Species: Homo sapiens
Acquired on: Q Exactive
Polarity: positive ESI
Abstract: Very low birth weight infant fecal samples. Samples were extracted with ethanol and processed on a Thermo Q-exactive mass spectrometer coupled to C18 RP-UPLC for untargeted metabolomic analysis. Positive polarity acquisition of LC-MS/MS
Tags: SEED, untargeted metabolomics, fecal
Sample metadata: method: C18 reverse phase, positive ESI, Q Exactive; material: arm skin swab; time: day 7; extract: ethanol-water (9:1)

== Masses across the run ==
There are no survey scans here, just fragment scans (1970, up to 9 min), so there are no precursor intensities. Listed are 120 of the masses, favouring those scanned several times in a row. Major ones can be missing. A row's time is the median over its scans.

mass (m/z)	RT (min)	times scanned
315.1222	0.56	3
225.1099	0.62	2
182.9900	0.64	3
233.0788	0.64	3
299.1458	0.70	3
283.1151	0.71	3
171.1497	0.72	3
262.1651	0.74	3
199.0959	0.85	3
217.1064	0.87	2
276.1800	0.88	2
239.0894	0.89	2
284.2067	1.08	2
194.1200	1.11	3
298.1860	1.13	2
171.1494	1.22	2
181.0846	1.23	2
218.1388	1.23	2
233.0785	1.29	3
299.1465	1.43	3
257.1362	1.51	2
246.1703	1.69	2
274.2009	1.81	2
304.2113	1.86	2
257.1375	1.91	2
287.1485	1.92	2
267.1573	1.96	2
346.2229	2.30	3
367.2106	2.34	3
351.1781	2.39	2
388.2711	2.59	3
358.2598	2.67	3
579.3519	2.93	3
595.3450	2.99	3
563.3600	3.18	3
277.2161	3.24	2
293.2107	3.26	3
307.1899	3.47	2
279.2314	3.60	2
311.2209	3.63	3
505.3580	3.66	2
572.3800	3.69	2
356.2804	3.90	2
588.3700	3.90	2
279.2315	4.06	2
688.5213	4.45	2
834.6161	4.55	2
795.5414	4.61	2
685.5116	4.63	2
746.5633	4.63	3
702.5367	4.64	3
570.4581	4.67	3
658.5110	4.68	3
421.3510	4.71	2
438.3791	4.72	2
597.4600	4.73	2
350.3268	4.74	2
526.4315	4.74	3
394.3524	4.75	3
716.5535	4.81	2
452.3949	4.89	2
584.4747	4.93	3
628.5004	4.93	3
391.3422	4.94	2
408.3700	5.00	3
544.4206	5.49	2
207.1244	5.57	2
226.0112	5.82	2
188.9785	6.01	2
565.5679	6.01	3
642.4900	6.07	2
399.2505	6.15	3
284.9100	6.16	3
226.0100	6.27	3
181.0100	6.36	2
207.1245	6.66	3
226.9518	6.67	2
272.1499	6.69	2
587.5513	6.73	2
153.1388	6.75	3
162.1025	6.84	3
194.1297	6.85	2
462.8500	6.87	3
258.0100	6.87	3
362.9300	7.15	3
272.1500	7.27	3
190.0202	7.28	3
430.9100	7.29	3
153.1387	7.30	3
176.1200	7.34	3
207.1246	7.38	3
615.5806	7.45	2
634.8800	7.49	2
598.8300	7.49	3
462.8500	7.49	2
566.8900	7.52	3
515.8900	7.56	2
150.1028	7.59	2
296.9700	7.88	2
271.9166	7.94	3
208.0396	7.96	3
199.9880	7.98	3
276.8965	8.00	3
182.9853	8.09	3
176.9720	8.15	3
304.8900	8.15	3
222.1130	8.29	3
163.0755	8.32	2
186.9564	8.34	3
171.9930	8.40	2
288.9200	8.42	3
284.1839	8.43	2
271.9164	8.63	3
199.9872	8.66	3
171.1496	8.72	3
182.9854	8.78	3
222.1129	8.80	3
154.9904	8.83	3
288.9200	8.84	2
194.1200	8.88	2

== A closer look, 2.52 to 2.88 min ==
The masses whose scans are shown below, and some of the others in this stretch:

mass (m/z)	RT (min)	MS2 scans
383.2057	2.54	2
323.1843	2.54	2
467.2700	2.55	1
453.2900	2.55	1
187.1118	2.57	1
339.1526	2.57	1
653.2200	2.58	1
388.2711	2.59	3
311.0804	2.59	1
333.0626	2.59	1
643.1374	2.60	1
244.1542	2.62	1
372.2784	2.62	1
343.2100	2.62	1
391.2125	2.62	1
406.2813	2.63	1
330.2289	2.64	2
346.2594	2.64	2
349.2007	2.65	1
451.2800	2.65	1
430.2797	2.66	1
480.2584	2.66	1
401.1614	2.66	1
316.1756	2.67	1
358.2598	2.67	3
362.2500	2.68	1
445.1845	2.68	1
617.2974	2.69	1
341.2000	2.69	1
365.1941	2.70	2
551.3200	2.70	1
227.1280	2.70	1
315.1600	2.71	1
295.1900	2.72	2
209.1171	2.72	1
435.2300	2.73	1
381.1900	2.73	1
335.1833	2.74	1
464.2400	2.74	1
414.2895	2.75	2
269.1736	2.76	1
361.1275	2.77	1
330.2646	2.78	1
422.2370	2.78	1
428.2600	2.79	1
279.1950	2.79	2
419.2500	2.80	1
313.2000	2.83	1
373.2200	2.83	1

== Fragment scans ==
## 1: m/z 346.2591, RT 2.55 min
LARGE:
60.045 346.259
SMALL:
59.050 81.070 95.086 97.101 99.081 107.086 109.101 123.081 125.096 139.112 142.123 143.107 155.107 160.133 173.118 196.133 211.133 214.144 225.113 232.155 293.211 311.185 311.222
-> Best ion formula, uncertain: C18H36NO5+. A better scan would help confirm this.
Peaks: 99.081 C6H11O+; 107.086 C8H11+; 125.096 C8H13O+; 139.112 C9H15O+; 155.107 C9H15O2+ (loss of C9H21NO3); 160.133 C8H18NO2+ (loss of C10H18O3); 173.118 C9H17O3+ (loss of C9H19NO2); 232.155 C11H22NO4+ (loss of C7H14O); 346.259 precursor

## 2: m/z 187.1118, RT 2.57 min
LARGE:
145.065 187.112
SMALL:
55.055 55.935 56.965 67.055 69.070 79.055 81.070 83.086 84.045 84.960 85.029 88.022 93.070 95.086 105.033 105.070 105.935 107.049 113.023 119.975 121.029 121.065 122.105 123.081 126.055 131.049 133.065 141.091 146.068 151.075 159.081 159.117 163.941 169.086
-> Likely formula C13H14O ([M+H]+, ion C13H15O+).
Peaks: 55.055 C4H7+ (loss of C9H8O); 67.055 C5H7+ (loss of C8H8O); 69.070 C5H9+ (loss of C8H6O); 79.055 C6H7+ (loss of C7H8O); 81.070 C6H9+ (loss of C7H6O); 83.086 C6H11+ (loss of C7H4O); 93.070 C7H9+ (loss of C6H6O); 95.086 C7H11+ (loss of C6H4O); 105.033 C7H5O+ (loss of C6H10); 105.070 C8H9+ (loss of C5H6O); 107.049 C7H7O+ (loss of C6H8); 121.065 C8H9O+ (loss of C5H6); 123.081 C8H11O+ (loss of C5H4); 131.049 C9H7O+ (loss of C4H8); 133.065 C9H9O+ (loss of C4H6); 145.065 C10H9O+ (loss of C3H6); 159.081 C11H11O+ (loss of C2H4); 159.117 C12H15+ (loss of CO); 187.112 precursor

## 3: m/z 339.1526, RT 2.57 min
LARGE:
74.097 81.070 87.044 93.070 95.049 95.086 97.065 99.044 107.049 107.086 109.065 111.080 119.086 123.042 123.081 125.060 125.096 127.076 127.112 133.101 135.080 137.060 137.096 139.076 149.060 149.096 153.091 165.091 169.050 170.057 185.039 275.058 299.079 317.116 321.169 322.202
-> Fragments with one fitting formula: 133.101 C10H13+, 119.086 C9H11+, 107.086 C8H11+, 95.086 C7H11+, 93.070 C7H9+, 87.044 C4H7O2+, 81.070 C6H9+, 74.097 C4H12N+. Formula: undetermined. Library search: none.

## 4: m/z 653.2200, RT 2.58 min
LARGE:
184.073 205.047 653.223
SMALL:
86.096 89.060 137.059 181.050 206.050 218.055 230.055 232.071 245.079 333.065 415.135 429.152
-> Likely formula C32H38O13 ([M+Na]+, ion C32H38NaO13+). Likely class: Furanoid lignans.
Peaks: 205.047 C9H10NaO4+; 415.135 C20H24NaO8+; 653.223 precursor

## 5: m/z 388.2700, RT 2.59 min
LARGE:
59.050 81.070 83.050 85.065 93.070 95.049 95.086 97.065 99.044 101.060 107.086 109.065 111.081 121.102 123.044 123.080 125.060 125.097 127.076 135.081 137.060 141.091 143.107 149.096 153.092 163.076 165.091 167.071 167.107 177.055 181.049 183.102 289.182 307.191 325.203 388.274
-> Best ion formula, uncertain: C20H38NO6+. This spectrum alone may not be enough to confirm it.
Peaks: 59.050 C3H7O+; 81.070 C6H9+; 83.050 C5H7O+; 85.065 C5H9O+; 93.070 C7H9+; 95.049 C6H7O+; 95.086 C7H11+; 97.065 C6H9O+; 99.044 C5H7O2+; 101.060 C5H9O2+; 107.086 C8H11+; 109.065 C7H9O+; 111.081 C7H11O+; 121.102 C9H13+; 123.044 C7H7O2+; 123.080 C8H11O+; 125.060 C7H9O2+; 125.097 C8H13O+; 127.076 C7H11O2+; 135.081 C9H11O+; 137.060 C8H9O2+; 141.091 C8H13O2+; 143.107 C8H15O2+; 149.096 C10H13O+; 153.092 C9H13O2+; 163.076 C10H11O2+; 165.091 C10H13O2+; 167.071 C9H11O3+; 167.107 C10H15O2+; 177.055 C10H9O3+; 181.049 C9H9O4+; 183.102 C10H15O3+; 289.182 C18H25O3+; 307.191 C18H27O4+; 325.203 C18H29O5+; 388.274 precursor

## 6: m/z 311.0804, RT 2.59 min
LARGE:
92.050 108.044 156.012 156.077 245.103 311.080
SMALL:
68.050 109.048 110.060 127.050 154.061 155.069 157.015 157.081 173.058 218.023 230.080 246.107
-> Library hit: Sulfadimethoxine; C12H14N4O4S; [M+H]+; COc1cc(NS(=O)(=O)c2ccc(N)cc2)nc(OC)n1. Ambiguous: Sulfadoxine (COc1ncnc(NS(=O)(=O)c2ccc(N)cc2)c1OC) fits too. Compound class: Benzenoids > Benzene and substituted derivatives.
Peaks: 92.050 C6H6N+; 108.044 C6H6NO+; 110.060 C6H8NO+; 127.050 C5H7N2O2+ (loss of C7H8N2O2S); 154.061 C6H8N3O2+ (loss of C6H7NO2S); 156.012 C6H6NO2S+ (loss of C6H9N3O2); 156.077 C6H10N3O2+ (loss of C6H5NO2S); 218.023 C6H8N3O4S+ (loss of C6H7N); 245.103 C12H13N4O2+ (loss of H2O2S); 311.080 precursor

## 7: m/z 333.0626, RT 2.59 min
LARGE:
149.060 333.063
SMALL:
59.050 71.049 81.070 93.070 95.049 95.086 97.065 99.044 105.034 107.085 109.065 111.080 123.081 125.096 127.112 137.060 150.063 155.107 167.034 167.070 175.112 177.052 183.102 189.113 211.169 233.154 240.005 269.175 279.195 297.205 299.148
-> Elutes with scan 6, and together they fit one molecule, C12H14N4O4S, as [M+H]+ there and [M+Na]+ here. [M+Na]+ of C12H14N4O4S; best candidate, uncertain: Sulfadimethoxine, COc1cc(NS(=O)(=O)c2ccc(N)cc2)nc(OC)n1. This ion alone may not settle the call.
Peaks: 71.049 C4H7O+; 95.049 C6H7O+; 99.044 C5H7O2+; 105.034 C7H5O+; 107.085 C8H11+; 109.065 C7H9O+; 123.081 C8H11O+; 125.096 C8H13O+; 137.060 C8H9O2+ (loss of C4H5N4NaO2S); 149.060 C9H9O2+ (loss of C3H5N4NaO2S); 167.070 C9H11O3+ (loss of C3H3N4NaOS); 333.063 precursor

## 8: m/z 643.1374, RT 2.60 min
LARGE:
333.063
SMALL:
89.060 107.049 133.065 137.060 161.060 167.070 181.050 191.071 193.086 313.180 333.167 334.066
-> Elutes with scan 6, and together they fit one molecule, C12H14N4O4S, as [M+H]+ there and [2M+Na]+ here. [2M+Na]+ of C12H14N4O4S, probably Sulfadimethoxine, COc1cc(NS(=O)(=O)c2ccc(N)cc2)nc(OC)n1. Likely class: Benzene and substituted derivatives. This ion alone may not settle the call.
Peaks: 89.060 C4H9O2+; 107.049 C7H7O+

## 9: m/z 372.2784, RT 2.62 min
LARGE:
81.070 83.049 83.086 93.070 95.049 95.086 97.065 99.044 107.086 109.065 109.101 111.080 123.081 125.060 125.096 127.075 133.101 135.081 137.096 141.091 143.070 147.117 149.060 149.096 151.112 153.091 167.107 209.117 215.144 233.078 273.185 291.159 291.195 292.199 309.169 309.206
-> Fragments with one fitting formula: 147.117 C11H15+, 133.101 C10H13+, 109.101 C8H13+, 107.086 C8H11+, 95.086 C7H11+, 93.070 C7H9+, 83.086 C6H11+, 81.070 C6H9+. Formula: undetermined. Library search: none.

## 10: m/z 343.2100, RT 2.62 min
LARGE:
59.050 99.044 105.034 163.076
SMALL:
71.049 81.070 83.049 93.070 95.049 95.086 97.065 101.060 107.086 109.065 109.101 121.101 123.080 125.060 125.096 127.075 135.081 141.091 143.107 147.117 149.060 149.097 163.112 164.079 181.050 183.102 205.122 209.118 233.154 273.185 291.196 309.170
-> Best ion formula, uncertain: C18H31O6+.
Peaks: 59.050 C3H7O+; 71.049 C4H7O+; 81.070 C6H9+; 83.049 C5H7O+; 93.070 C7H9+; 95.049 C6H7O+; 95.086 C7H11+; 99.044 C5H7O2+; 101.060 C5H9O2+; 105.034 C7H5O+; 107.086 C8H11+; 109.065 C7H9O+; 109.101 C8H13+; 121.101 C9H13+; 123.080 C8H11O+; 125.060 C7H9O2+; 125.096 C8H13O+; 127.075 C7H11O2+; 135.081 C9H11O+; 141.091 C8H13O2+; 143.107 C8H15O2+; 147.117 C11H15+ (loss of C7H16O6); 149.060 C9H9O2+; 163.076 C10H11O2+; 163.112 C11H15O+ (loss of C7H16O5); 181.050 C9H9O4+; 183.102 C10H15O3+ (loss of C8H16O3); 209.118 C12H17O3+ (loss of C6H14O3); 309.170 C17H25O5+

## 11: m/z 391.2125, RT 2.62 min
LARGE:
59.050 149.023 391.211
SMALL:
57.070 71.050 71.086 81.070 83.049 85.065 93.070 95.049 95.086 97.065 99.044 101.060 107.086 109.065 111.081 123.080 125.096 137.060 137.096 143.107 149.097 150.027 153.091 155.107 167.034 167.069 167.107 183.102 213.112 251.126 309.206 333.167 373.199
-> Likely formula C22H30O6 ([M+H]+, ion C22H31O6+).
Peaks: 57.070 C4H9+; 59.050 C3H7O+; 71.050 C4H7O+; 71.086 C5H11+; 81.070 C6H9+; 83.049 C5H7O+; 85.065 C5H9O+; 93.070 C7H9+; 95.049 C6H7O+; 95.086 C7H11+; 97.065 C6H9O+; 99.044 C5H7O2+; 101.060 C5H9O2+; 107.086 C8H11+; 109.065 C7H9O+; 111.081 C7H11O+; 123.080 C8H11O+; 125.096 C8H13O+; 137.060 C8H9O2+; 137.096 C9H13O+; 143.107 C8H15O2+; 149.023 C8H5O3+; 149.097 C10H13O+; 153.091 C9H13O2+; 155.107 C9H15O2+; 167.034 C8H7O4+; 167.069 C9H11O3+; 167.107 C10H15O2+; 183.102 C10H15O3+; 213.112 C11H17O4+ (loss of C11H14O2); 309.206 C18H29O4+ (loss of C4H2O2); 373.199 C22H29O5+ (loss of H2O); 391.211 precursor

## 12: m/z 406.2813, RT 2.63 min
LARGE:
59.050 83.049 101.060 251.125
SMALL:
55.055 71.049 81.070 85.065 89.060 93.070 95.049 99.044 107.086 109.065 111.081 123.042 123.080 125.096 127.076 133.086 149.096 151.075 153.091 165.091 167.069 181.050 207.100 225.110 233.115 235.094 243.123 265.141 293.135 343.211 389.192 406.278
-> Likely formula C20H36O7 ([M+NH4]+, ion C20H40NO7+). A better scan would help confirm this.
Peaks: 55.055 C4H7+; 59.050 C3H7O+; 71.049 C4H7O+; 81.070 C6H9+; 83.049 C5H7O+; 85.065 C5H9O+; 93.070 C7H9+; 95.049 C6H7O+; 99.044 C5H7O2+; 101.060 C5H9O2+; 107.086 C8H11+; 109.065 C7H9O+; 111.081 C7H11O+; 123.080 C8H11O+; 125.096 C8H13O+; 133.086 C6H13O3+; 151.075 C9H11O2+; 153.091 C9H13O2+; 167.069 C9H11O3+; 343.211 C18H31O6+; 406.278 precursor

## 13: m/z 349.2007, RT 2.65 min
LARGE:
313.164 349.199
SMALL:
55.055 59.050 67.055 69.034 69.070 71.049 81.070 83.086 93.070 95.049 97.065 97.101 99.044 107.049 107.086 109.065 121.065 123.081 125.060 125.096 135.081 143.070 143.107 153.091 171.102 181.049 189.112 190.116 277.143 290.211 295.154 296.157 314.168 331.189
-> Best ion formula, uncertain: C18H30NaO5+. This ion alone may not settle the call.
Peaks: 55.055 C4H7+; 59.050 C3H7O+; 67.055 C5H7+; 69.034 C4H5O+; 69.070 C5H9+; 71.049 C4H7O+; 81.070 C6H9+; 83.086 C6H11+; 93.070 C7H9+; 95.049 C6H7O+; 97.065 C6H9O+; 97.101 C7H13+; 99.044 C5H7O2+; 107.049 C7H7O+; 107.086 C8H11+; 109.065 C7H9O+; 121.065 C8H9O+; 123.081 C8H11O+; 125.060 C7H9O2+; 125.096 C8H13O+; 135.081 C9H11O+; 143.070 C7H11O3+; 143.107 C8H15O2+; 153.091 C9H13O2+ (loss of C9H17NaO3); 171.102 C9H15O3+ (loss of C9H15NaO2); 181.049 C9H9O4+; 189.112 C9H17O4+ (loss of C9H13NaO); 331.189 C18H28NaO4+ (loss of H2O); 349.199 precursor

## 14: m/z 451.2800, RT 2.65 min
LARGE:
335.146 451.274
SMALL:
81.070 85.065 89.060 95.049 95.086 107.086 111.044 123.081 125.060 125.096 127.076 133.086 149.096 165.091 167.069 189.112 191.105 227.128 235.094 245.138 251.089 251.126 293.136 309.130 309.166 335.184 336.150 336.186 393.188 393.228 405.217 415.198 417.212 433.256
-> Fragments with one fitting formula: 107.086 C8H11+, 95.086 C7H11+, 89.060 C4H9O2+, 81.070 C6H9+. Formula: undetermined. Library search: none.

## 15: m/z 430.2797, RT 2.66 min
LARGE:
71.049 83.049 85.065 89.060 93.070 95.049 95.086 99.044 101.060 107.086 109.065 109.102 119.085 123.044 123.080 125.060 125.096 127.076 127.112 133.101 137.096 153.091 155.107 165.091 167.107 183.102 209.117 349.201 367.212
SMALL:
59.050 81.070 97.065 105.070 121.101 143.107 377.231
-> Likely formula C22H36O7 ([M+NH4]+, ion C22H40NO7+). A better scan would help confirm this.
Peaks: 59.050 C3H7O+; 71.049 C4H7O+; 81.070 C6H9+; 83.049 C5H7O+; 85.065 C5H9O+; 89.060 C4H9O2+; 93.070 C7H9+; 95.049 C6H7O+; 95.086 C7H11+; 97.065 C6H9O+; 99.044 C5H7O2+; 101.060 C5H9O2+; 105.070 C8H9+; 107.086 C8H11+; 109.065 C7H9O+; 109.102 C8H13+; 119.085 C9H11+; 121.101 C9H13+; 123.044 C7H7O2+; 123.080 C8H11O+; 125.060 C7H9O2+; 125.096 C8H13O+; 127.076 C7H11O2+; 127.112 C8H15O+; 133.101 C10H13+; 137.096 C9H13O+; 143.107 C8H15O2+; 153.091 C9H13O2+; 155.107 C9H15O2+; 165.091 C10H13O2+; 167.107 C10H15O2+; 183.102 C10H15O3+; 209.117 C12H17O3+; 349.201 C20H29O5+; 367.212 C20H31O6+; 377.231 C22H33O5+ (loss of 2 H2O + NH3)

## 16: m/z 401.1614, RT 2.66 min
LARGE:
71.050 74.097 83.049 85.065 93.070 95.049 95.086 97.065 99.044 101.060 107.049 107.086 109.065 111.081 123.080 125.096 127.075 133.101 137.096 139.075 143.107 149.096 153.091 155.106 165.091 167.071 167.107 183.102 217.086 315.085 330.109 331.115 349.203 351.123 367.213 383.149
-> Best ion formula, uncertain: C22H25O7+. This ion alone may not settle the call.
Peaks: 71.050 C4H7O+; 83.049 C5H7O+; 85.065 C5H9O+; 93.070 C7H9+; 95.049 C6H7O+; 95.086 C7H11+; 97.065 C6H9O+; 99.044 C5H7O2+; 101.060 C5H9O2+; 107.049 C7H7O+; 107.086 C8H11+; 109.065 C7H9O+; 111.081 C7H11O+; 123.080 C8H11O+; 125.096 C8H13O+; 127.075 C7H11O2+; 133.101 C10H13+; 137.096 C9H13O+; 139.075 C8H11O2+; 143.107 C8H15O2+; 149.096 C10H13O+; 153.091 C9H13O2+; 155.106 C9H15O2+; 165.091 C10H13O2+; 167.071 C9H11O3+; 167.107 C10H15O2+; 183.102 C10H15O3+; 217.086 C13H13O3+ (loss of C9H12O4); 315.085 C17H15O6+ (loss of C5H10O); 351.123 C21H19O5+; 383.149 C22H23O6+ (loss of H2O)

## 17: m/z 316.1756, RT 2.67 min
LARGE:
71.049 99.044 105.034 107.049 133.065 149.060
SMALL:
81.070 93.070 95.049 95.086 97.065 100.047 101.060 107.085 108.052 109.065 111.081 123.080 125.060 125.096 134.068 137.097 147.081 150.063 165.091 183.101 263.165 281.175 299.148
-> Best ion formula, uncertain: C15H26NO6+.
Peaks: 71.049 C4H7O+; 99.044 C5H7O2+; 105.034 C7H5O+; 107.049 C7H7O+; 133.065 C9H9O+; 149.060 C9H9O2+

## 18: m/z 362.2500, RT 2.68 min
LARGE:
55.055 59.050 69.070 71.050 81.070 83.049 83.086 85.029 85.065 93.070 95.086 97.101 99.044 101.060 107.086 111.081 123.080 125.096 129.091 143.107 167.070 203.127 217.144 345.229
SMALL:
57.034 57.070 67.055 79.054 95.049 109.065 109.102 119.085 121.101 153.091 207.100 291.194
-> Fragments with one fitting formula: 121.101 C9H13+, 119.085 C9H11+, 109.102 C8H13+, 107.086 C8H11+, 97.101 C7H13+, 95.086 C7H11+, 93.070 C7H9+, 85.029 C4H5O2+, 83.086 C6H11+, 81.070 C6H9+, 79.054 C6H7+, 69.070 C5H9+, 67.055 C5H7+, 59.050 C3H7O+, 57.070 C4H9+, 57.034 C3H5O+, 55.055 C4H7+. Formula: undetermined. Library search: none.

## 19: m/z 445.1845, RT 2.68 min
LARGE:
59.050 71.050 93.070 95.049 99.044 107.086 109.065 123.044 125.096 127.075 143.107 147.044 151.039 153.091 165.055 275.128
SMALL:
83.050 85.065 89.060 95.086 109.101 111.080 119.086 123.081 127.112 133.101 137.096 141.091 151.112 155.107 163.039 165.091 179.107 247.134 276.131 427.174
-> Losses from the precursor: H2O to 427.174. Candidate ion formulas, none certain: C24H29O8+, score 0.76; C19H29N2O10+, score 0.08. Under C24H29O8+: fragment formulas: 427.174 C24H27O7+, 275.128 C16H19O4+, 247.134 C15H19O3+, 179.107 C11H15O2+, 165.091 C10H13O2+, 165.055 C9H9O3+, 163.039 C9H7O3+, 155.107 C9H15O2+, 153.091 C9H13O2+, 151.112 C10H15O+, 151.039 C8H7O3+, 147.044 C9H7O2+, 143.107 C8H15O2+, 141.091 C8H13O2+, 137.096 C9H13O+, 133.101 C10H13+, 127.112 C8H15O+, 127.075 C7H11O2+, 125.096 C8H13O+, 123.081 C8H11O+, 123.044 C7H7O2+, 119.086 C9H11+, 111.080 C7H11O+, 109.101 C8H13+, 109.065 C7H9O+, 107.086 C8H11+, 99.044 C5H7O2+, 95.086 C7H11+, 95.049 C6H7O+, 93.070 C7H9+, 89.060 C4H9O2+, 85.065 C5H9O+, 83.050 C5H7O+, 71.050 C4H7O+, 59.050 C3H7O+. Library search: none.

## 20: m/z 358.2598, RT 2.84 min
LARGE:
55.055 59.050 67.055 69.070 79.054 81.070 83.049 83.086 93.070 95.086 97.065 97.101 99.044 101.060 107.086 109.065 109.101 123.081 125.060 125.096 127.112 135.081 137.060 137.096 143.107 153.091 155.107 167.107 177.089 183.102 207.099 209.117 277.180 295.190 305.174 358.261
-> Likely formula C19H32O5 ([M+NH4]+, ion C19H36NO5+). A better scan would help confirm this.
Peaks: 55.055 C4H7+; 59.050 C3H7O+; 67.055 C5H7+; 69.070 C5H9+; 79.054 C6H7+; 81.070 C6H9+; 83.049 C5H7O+; 83.086 C6H11+; 93.070 C7H9+; 95.086 C7H11+; 97.065 C6H9O+; 97.101 C7H13+; 99.044 C5H7O2+; 101.060 C5H9O2+; 107.086 C8H11+; 109.065 C7H9O+; 109.101 C8H13+; 123.081 C8H11O+; 125.060 C7H9O2+; 125.096 C8H13O+; 127.112 C8H15O+; 135.081 C9H11O+; 137.060 C8H9O2+; 137.096 C9H13O+; 143.107 C8H15O2+; 153.091 C9H13O2+; 155.107 C9H15O2+; 167.107 C10H15O2+ (loss of C9H21NO3); 183.102 C10H15O3+ (loss of C9H21NO2); 277.180 C17H25O3+; 295.190 C17H27O4+; 358.261 precursor

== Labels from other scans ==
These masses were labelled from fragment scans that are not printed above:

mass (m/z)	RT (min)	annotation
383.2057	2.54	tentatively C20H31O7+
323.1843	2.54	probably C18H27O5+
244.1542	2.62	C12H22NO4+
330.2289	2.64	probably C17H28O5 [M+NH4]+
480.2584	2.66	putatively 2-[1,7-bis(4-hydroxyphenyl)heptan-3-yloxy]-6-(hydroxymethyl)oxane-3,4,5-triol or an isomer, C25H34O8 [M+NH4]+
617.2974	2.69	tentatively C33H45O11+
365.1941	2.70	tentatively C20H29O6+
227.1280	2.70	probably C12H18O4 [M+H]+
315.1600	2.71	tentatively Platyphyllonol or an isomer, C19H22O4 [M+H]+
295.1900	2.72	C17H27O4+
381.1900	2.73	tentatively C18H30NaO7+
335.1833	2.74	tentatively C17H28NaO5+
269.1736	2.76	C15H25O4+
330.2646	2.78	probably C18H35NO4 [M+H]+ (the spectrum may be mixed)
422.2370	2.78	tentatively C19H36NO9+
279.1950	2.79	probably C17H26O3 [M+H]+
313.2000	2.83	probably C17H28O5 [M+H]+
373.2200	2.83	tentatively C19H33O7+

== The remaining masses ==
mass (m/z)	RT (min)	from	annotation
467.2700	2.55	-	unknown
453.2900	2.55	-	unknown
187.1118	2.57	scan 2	probably C13H14O [M+H]+
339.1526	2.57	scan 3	unknown
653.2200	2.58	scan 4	probably C32H38O13 [M+Na]+
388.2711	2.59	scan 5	tentatively C20H38NO6+
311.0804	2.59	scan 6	putatively Sulfadimethoxine or an isomer, C12H14N4O4S [M+H]+, often an added standard
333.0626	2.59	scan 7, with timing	probably [M+Na]+ of the molecule that gives 311.0804 (putatively Sulfadimethoxine or an isomer), often an added standard
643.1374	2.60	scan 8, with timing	probably [2M+Na]+ of the molecule that gives 311.0804 (putatively Sulfadimethoxine or an isomer), often an added standard
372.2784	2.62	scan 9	unknown
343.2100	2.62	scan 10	tentatively C18H31O6+
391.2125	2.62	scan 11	probably C22H30O6 [M+H]+
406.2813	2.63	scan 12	probably C20H36O7 [M+NH4]+
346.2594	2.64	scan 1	tentatively C18H36NO5+
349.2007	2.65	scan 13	tentatively C18H30NaO5+
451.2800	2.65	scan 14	unknown
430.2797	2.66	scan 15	probably C22H36O7 [M+NH4]+
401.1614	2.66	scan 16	tentatively C22H25O7+
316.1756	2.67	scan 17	tentatively C15H26NO6+
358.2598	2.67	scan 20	probably C19H32O5 [M+NH4]+
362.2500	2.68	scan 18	unknown
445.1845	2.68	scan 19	unknown
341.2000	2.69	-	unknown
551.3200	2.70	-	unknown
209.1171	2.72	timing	probably [M+H-H2O]+ of the molecule that gives 227.1280 (C12H18O4)
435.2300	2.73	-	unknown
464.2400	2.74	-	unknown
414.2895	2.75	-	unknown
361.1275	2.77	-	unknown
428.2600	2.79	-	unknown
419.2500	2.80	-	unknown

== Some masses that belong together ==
- At 2.59 min, 3 masses probably come from one molecule, putatively Sulfadimethoxine or an isomer (C12H14N4O4S), often an added standard: 311.0804 [M+H]+, 333.0626 [M+Na]+ and 643.1374 [2M+Na]+.
- At 2.70 min, 2 masses probably come from one molecule, C12H18O4: 227.1280 [M+H]+ and 209.1171 [M+H-H2O]+.